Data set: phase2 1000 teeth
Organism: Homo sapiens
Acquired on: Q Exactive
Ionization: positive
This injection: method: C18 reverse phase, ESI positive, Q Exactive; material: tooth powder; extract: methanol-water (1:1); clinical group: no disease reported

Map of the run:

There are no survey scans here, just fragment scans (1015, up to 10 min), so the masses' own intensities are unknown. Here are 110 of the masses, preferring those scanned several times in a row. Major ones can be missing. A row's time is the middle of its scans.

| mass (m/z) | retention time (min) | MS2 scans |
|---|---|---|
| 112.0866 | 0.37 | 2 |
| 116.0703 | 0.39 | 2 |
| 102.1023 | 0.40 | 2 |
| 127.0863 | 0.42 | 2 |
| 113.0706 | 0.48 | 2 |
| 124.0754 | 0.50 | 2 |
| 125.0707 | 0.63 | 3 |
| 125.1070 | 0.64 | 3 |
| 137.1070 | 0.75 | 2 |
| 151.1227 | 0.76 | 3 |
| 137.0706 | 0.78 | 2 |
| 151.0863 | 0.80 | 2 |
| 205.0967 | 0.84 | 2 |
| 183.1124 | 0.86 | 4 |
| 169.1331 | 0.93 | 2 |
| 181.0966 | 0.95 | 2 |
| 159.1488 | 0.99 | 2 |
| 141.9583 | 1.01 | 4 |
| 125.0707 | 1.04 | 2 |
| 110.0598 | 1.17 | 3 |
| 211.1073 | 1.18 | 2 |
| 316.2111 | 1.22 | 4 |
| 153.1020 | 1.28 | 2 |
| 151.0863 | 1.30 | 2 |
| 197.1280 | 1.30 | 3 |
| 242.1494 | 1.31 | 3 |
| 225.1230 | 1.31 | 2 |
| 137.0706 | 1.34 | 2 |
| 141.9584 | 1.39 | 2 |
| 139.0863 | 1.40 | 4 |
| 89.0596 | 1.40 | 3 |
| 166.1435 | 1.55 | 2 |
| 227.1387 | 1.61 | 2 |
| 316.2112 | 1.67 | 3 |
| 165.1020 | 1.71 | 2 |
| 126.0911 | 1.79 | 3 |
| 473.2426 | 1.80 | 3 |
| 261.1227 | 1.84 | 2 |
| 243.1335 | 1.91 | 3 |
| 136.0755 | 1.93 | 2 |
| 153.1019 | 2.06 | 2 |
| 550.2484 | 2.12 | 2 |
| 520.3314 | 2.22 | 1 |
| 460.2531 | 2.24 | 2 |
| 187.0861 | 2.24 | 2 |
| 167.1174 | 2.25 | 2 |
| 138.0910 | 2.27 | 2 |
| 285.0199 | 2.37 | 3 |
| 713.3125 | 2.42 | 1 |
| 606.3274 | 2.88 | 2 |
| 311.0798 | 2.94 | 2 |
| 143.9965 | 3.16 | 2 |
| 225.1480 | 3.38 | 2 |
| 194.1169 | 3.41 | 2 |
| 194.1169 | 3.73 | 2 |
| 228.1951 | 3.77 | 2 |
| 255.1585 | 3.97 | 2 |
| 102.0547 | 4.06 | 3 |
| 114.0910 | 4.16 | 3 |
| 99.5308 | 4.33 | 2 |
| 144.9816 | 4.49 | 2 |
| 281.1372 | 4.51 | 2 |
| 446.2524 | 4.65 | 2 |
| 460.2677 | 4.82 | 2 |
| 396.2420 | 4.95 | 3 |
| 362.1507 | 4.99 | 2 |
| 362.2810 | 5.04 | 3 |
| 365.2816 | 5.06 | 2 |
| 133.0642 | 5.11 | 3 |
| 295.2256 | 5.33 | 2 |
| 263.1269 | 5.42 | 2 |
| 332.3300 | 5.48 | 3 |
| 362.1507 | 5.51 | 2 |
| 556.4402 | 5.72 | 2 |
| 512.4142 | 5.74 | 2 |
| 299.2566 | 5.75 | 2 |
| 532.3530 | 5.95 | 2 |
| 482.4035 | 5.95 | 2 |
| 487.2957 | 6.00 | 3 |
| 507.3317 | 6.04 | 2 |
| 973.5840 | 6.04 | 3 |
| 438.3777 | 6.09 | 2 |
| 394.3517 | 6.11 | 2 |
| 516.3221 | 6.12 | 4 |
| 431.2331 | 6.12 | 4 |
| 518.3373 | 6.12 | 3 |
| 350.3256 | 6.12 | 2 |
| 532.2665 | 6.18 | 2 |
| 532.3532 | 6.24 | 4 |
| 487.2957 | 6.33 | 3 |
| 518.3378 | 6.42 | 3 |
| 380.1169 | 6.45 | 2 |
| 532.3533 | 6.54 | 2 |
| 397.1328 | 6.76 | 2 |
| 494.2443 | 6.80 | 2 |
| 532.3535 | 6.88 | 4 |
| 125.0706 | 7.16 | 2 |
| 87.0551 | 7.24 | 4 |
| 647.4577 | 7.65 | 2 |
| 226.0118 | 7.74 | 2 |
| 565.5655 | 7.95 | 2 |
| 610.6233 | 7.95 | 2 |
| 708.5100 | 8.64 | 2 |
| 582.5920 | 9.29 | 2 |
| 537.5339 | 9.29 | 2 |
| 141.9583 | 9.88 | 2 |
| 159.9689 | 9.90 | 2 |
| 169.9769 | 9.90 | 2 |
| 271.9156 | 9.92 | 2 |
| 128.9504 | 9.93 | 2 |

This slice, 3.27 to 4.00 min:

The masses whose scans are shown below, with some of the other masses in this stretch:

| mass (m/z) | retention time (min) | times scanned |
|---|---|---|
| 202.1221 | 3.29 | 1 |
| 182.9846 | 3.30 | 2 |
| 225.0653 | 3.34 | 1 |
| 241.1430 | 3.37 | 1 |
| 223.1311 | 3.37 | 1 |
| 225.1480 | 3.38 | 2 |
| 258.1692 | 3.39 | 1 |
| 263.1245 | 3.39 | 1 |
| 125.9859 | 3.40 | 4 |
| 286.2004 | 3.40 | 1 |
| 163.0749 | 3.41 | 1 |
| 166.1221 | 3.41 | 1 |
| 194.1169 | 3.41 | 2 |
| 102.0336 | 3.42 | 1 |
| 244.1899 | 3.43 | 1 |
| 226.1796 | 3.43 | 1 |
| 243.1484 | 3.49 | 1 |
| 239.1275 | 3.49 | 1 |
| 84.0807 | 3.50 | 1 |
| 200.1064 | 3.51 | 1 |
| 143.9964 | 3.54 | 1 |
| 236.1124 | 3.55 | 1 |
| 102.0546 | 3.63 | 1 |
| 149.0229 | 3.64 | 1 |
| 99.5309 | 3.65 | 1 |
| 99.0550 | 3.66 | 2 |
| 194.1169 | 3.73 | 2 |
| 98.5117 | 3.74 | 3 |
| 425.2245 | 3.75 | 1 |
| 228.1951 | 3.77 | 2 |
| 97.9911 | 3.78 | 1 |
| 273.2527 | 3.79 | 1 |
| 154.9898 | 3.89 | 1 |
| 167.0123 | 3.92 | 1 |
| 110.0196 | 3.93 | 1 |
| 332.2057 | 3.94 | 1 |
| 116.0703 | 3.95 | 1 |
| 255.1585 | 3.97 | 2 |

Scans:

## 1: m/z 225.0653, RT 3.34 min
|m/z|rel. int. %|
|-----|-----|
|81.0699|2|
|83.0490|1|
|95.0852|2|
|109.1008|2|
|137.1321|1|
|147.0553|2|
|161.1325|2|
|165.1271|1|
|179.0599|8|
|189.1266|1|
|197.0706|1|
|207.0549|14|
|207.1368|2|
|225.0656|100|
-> Tentatively phenazine-1-carboxylic acid, O=C(O)c1cccc2nc3ccccc3nc12 (C13H8N2O2, [M+H]+). Confidence 0.65.
Ranked candidates for C13H8N2O2 [M+H]+: phenazine-1-carboxylic acid, O=C(O)c1cccc2nc3ccccc3nc12 65% | not listed 35%
Peak assignments: 179.0599 C12H7N2+ (CH2O2 lost) | 197.0706 C12H9N2O+ (CO lost) | 207.0549 C13H7N2O+ (H2O lost) | 225.0656 C13H9N2O2+ (precursor)

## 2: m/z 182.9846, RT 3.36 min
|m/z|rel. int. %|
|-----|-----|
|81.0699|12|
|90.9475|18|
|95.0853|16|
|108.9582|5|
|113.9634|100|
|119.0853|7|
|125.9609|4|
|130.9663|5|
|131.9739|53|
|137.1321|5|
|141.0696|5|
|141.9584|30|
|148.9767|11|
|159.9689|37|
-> Likely inorganic or metal-containing ion. Confidence 0.80.

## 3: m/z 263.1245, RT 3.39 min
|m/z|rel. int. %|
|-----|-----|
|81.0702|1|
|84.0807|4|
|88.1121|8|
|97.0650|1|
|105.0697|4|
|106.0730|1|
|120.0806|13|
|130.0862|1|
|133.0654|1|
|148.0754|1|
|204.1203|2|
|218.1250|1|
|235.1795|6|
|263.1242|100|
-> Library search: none. Formula: undetermined. By mass alone: 130.0862 C6H12NO2+, 120.0806 C8H10N+, 105.0697 C8H9+, 97.0650 C6H9O+, 88.1121 C5H14N+, 84.0807 C5H10N+, 81.0702 C6H9+. Possible markers: 120.0806 (phenylalanine immonium), 84.0807 (lysine or pipecolate immonium).

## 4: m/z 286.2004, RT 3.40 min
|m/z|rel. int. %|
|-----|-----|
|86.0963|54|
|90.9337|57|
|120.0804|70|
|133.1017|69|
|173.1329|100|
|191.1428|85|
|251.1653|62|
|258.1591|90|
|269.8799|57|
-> Tentative composition C15H28NO4+. Confidence 0.84.
Ranked candidates for C15H24O4 [M+NH4]+: CC(=O)OC12CCCCC1C1(O)C(O)CCCCC21 12% | not listed 88%
Peak assignments: 86.0963 C5H12N+ | 120.0804 C8H10N+ | 133.1017 C10H13+ | 173.1329 C13H17+ | 191.1428 C13H19O+

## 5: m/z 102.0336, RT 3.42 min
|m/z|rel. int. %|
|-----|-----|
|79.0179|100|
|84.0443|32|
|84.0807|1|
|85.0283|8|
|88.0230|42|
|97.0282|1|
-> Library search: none. Formula: undetermined.

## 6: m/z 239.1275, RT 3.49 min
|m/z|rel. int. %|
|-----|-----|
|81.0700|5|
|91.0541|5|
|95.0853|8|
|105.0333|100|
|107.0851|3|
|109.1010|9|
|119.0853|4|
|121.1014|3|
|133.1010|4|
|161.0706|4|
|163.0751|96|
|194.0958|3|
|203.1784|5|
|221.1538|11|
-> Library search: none. Tentative formulas, best first: C13H19O4+ 0.55. Top candidate: [M+H]+ of C13H18O4. Under C13H19O4+: assigned ions: 163.0751 C10H11O2+, 109.1010 C8H13+, 105.0333 C7H5O+, 95.0853 C7H11+, 91.0541 C7H7+, 81.0700 C6H9+.

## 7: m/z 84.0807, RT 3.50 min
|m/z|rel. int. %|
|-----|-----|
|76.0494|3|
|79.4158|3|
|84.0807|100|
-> The ion is C5H10N+. This scan alone may not settle the call.

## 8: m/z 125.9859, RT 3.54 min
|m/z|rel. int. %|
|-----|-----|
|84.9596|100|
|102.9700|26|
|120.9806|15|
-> Probably not a sample metabolite as such: calcium adduct ion, CaC3H4NO2+. Confidence 0.65.

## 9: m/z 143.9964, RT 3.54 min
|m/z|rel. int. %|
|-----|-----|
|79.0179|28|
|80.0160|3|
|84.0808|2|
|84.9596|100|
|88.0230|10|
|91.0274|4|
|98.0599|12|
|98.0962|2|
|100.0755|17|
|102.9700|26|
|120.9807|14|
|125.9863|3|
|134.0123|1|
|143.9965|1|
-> Probably not a sample metabolite as such: calcium adduct ion, CaC3H6NO3+. Confidence 0.58.

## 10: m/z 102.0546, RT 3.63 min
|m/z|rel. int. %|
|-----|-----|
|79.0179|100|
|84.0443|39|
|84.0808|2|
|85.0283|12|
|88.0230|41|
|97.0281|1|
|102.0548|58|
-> Likely formula C4H7NO2 ([M+H]+, ion C4H8NO2+).

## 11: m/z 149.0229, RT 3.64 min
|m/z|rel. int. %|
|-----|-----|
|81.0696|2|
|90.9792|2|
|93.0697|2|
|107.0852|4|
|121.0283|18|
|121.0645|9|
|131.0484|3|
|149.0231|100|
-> The ion is C8H5O3+. This scan alone may not settle the call. Confidence 0.97.
Peak assignments: 121.0283 C7H5O2+ (CO lost) | 149.0231 C8H5O3+ (precursor)

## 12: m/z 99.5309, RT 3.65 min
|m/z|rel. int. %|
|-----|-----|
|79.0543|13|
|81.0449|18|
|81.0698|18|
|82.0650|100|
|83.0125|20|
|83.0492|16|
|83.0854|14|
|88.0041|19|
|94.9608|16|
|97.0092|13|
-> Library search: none. Formula: undetermined.

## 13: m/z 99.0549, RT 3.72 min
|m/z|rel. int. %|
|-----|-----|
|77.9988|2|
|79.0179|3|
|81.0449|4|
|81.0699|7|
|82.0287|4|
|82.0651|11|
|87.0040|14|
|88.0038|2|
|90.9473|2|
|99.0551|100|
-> Likely formula C4H6N2O ([M+H]+, ion C4H7N2O+).

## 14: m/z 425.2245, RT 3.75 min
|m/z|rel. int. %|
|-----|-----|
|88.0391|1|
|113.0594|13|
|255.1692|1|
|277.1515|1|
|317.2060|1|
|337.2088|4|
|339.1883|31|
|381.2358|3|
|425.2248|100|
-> Likely formula C19H34N2O7 ([M+Na]+, ion C19H34N2NaO7+). Confidence 0.88.
Ranked candidates for C19H34N2O7 [M+Na]+: C=C(C)C(=O)OCCOC(=O)NCC(C)(C)CC(C)CCNC(=O)OCCO 11% | C=C(C)C(=O)OCCOC(=O)NCCC(C)CC(C)(C)CNC(=O)OCCO 9% | C=C(C)C(=O)OCCOC(=O)NCC(C)CC(C)(C)CCNC(=O)OCCO (in silico) 7% | C=C(C)C(=O)OCCOC(=O)NCCC(C)(C)CC(C)CNC(=O)OCCO (in silico) 6% | not listed 67%
Peak assignments: 113.0594 C6H9O2+ | 337.2088 C16H30N2NaO4+ (C3H4O3 lost) | 339.1883 C15H28N2NaO5+ (C4H6O2 lost) | 381.2358 C18H34N2NaO5+ (CO2 lost) | 425.2248 C19H34N2NaO7+ (precursor)

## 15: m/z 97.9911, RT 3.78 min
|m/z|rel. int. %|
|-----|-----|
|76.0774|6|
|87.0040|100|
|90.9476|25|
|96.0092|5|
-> Probably not a sample metabolite as such: magnesium adduct ion, MgC2H4NS+. This scan alone may not settle the call. Confidence 0.89.

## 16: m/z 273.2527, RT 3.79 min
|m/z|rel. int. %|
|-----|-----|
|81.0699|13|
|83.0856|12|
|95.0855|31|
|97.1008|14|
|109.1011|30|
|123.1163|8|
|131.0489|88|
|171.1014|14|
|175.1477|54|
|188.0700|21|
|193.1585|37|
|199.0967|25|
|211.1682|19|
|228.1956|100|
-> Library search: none. Formula: undetermined. Losses from the precursor: C2H7N to 228.1956. By mass alone: 97.1008 C7H13+, 83.0856 C6H11+.

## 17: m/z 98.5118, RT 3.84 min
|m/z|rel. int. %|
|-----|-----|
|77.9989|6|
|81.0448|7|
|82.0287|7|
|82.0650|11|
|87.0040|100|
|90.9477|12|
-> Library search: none. Formula: undetermined.

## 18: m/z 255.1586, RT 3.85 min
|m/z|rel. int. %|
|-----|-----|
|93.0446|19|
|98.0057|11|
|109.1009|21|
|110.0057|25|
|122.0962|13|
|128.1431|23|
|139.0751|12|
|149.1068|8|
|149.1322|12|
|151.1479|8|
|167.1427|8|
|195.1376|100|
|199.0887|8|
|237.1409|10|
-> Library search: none. Formula: undetermined. Losses from the precursor: C2H4O2 to 195.1376, C6H10O4 to 109.1009. By mass alone: 151.1479 C11H19+, 149.1322 C11H17+, 149.1068 C9H13N2+, 122.0962 C8H12N+, 109.1009 C8H13+, 93.0446 C5H5N2+.

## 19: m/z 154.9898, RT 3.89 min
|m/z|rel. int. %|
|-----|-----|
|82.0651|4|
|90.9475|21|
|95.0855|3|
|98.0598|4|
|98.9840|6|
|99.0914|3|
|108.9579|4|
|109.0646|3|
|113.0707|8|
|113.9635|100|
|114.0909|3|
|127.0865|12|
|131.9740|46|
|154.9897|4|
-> Likely inorganic or metal-containing ion. Confidence 0.80.

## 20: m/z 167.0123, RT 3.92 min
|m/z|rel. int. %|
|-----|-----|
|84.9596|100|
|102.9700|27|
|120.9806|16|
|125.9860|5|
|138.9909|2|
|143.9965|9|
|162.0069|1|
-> Likely inorganic or metal-containing ion. Confidence 0.80.

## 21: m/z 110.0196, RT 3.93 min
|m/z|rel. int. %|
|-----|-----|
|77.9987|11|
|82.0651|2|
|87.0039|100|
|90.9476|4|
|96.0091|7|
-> Likely inorganic or metal-containing ion. This scan alone may not settle the call. Confidence 0.90.

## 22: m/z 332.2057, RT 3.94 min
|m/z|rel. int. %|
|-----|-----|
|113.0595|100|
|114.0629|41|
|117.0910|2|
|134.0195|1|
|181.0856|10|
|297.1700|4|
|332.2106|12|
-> Tentative composition C16H30NO6+. Confidence 0.52.
Peak assignments: 113.0595 C6H9O2+ | 181.0856 C10H13O3+ | 297.1700 C16H25O5+ (H2O + NH3 lost)

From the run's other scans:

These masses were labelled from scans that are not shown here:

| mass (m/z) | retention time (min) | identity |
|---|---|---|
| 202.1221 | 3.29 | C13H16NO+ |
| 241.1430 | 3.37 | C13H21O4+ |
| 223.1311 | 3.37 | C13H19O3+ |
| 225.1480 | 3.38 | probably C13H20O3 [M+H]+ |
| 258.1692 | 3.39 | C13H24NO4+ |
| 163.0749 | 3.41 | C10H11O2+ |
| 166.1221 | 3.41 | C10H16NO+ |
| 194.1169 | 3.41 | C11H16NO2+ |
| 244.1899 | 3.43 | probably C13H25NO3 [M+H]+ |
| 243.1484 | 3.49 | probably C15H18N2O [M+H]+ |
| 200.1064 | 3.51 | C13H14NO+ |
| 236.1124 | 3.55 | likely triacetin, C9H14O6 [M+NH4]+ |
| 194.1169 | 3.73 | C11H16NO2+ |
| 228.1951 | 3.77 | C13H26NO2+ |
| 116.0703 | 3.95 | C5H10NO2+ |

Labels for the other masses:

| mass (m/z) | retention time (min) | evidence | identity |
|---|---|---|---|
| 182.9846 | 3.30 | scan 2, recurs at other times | probably an inorganic or metal-containing ion (perhaps background, or a peak's tail) |
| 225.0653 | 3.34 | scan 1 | tentatively phenazine-1-carboxylic acid, C13H8N2O2 [M+H]+ |
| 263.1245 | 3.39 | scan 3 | not assigned |
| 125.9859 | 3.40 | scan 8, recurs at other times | probably a calcium adduct ion (perhaps background, or a peak's tail) |
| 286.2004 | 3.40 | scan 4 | tentatively C15H28NO4+ |
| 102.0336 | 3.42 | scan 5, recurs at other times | not assigned (perhaps background, or a peak's tail) |
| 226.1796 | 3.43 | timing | probably [M+H-H2O]+ of the molecule that gives 244.1899 (C13H25NO3) |
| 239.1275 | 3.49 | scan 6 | not assigned |
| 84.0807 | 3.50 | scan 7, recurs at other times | probably C5H10N+ (perhaps background, or a peak's tail) |
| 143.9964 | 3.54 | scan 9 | probably a calcium adduct ion |
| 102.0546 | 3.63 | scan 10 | probably C4H7NO2 [M+H]+ |
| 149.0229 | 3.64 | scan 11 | probably C8H5O3+ |
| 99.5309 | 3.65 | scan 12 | not assigned |
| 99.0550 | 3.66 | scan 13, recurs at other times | probably C4H6N2O [M+H]+ (perhaps background, or a peak's tail) |
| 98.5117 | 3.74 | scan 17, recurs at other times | not assigned (perhaps background, or a peak's tail) |
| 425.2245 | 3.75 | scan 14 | probably C19H34N2O7 [M+Na]+ |
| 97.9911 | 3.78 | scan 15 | probably a magnesium adduct ion |
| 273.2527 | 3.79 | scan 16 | not assigned |
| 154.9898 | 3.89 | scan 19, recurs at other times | probably an inorganic or metal-containing ion (perhaps background, or a peak's tail) |
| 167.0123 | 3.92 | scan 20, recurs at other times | probably an inorganic or metal-containing ion (perhaps background, or a peak's tail) |
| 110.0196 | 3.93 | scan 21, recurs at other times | probably an inorganic or metal-containing ion (perhaps background, or a peak's tail) |
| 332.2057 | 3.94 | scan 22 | tentatively C16H30NO6+ |
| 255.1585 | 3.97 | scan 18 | not assigned |

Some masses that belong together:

- At 3.43 min, 2 masses probably come from one molecule, C13H25NO3: 244.1899 [M+H]+ and 226.1796 [M+H-H2O]+.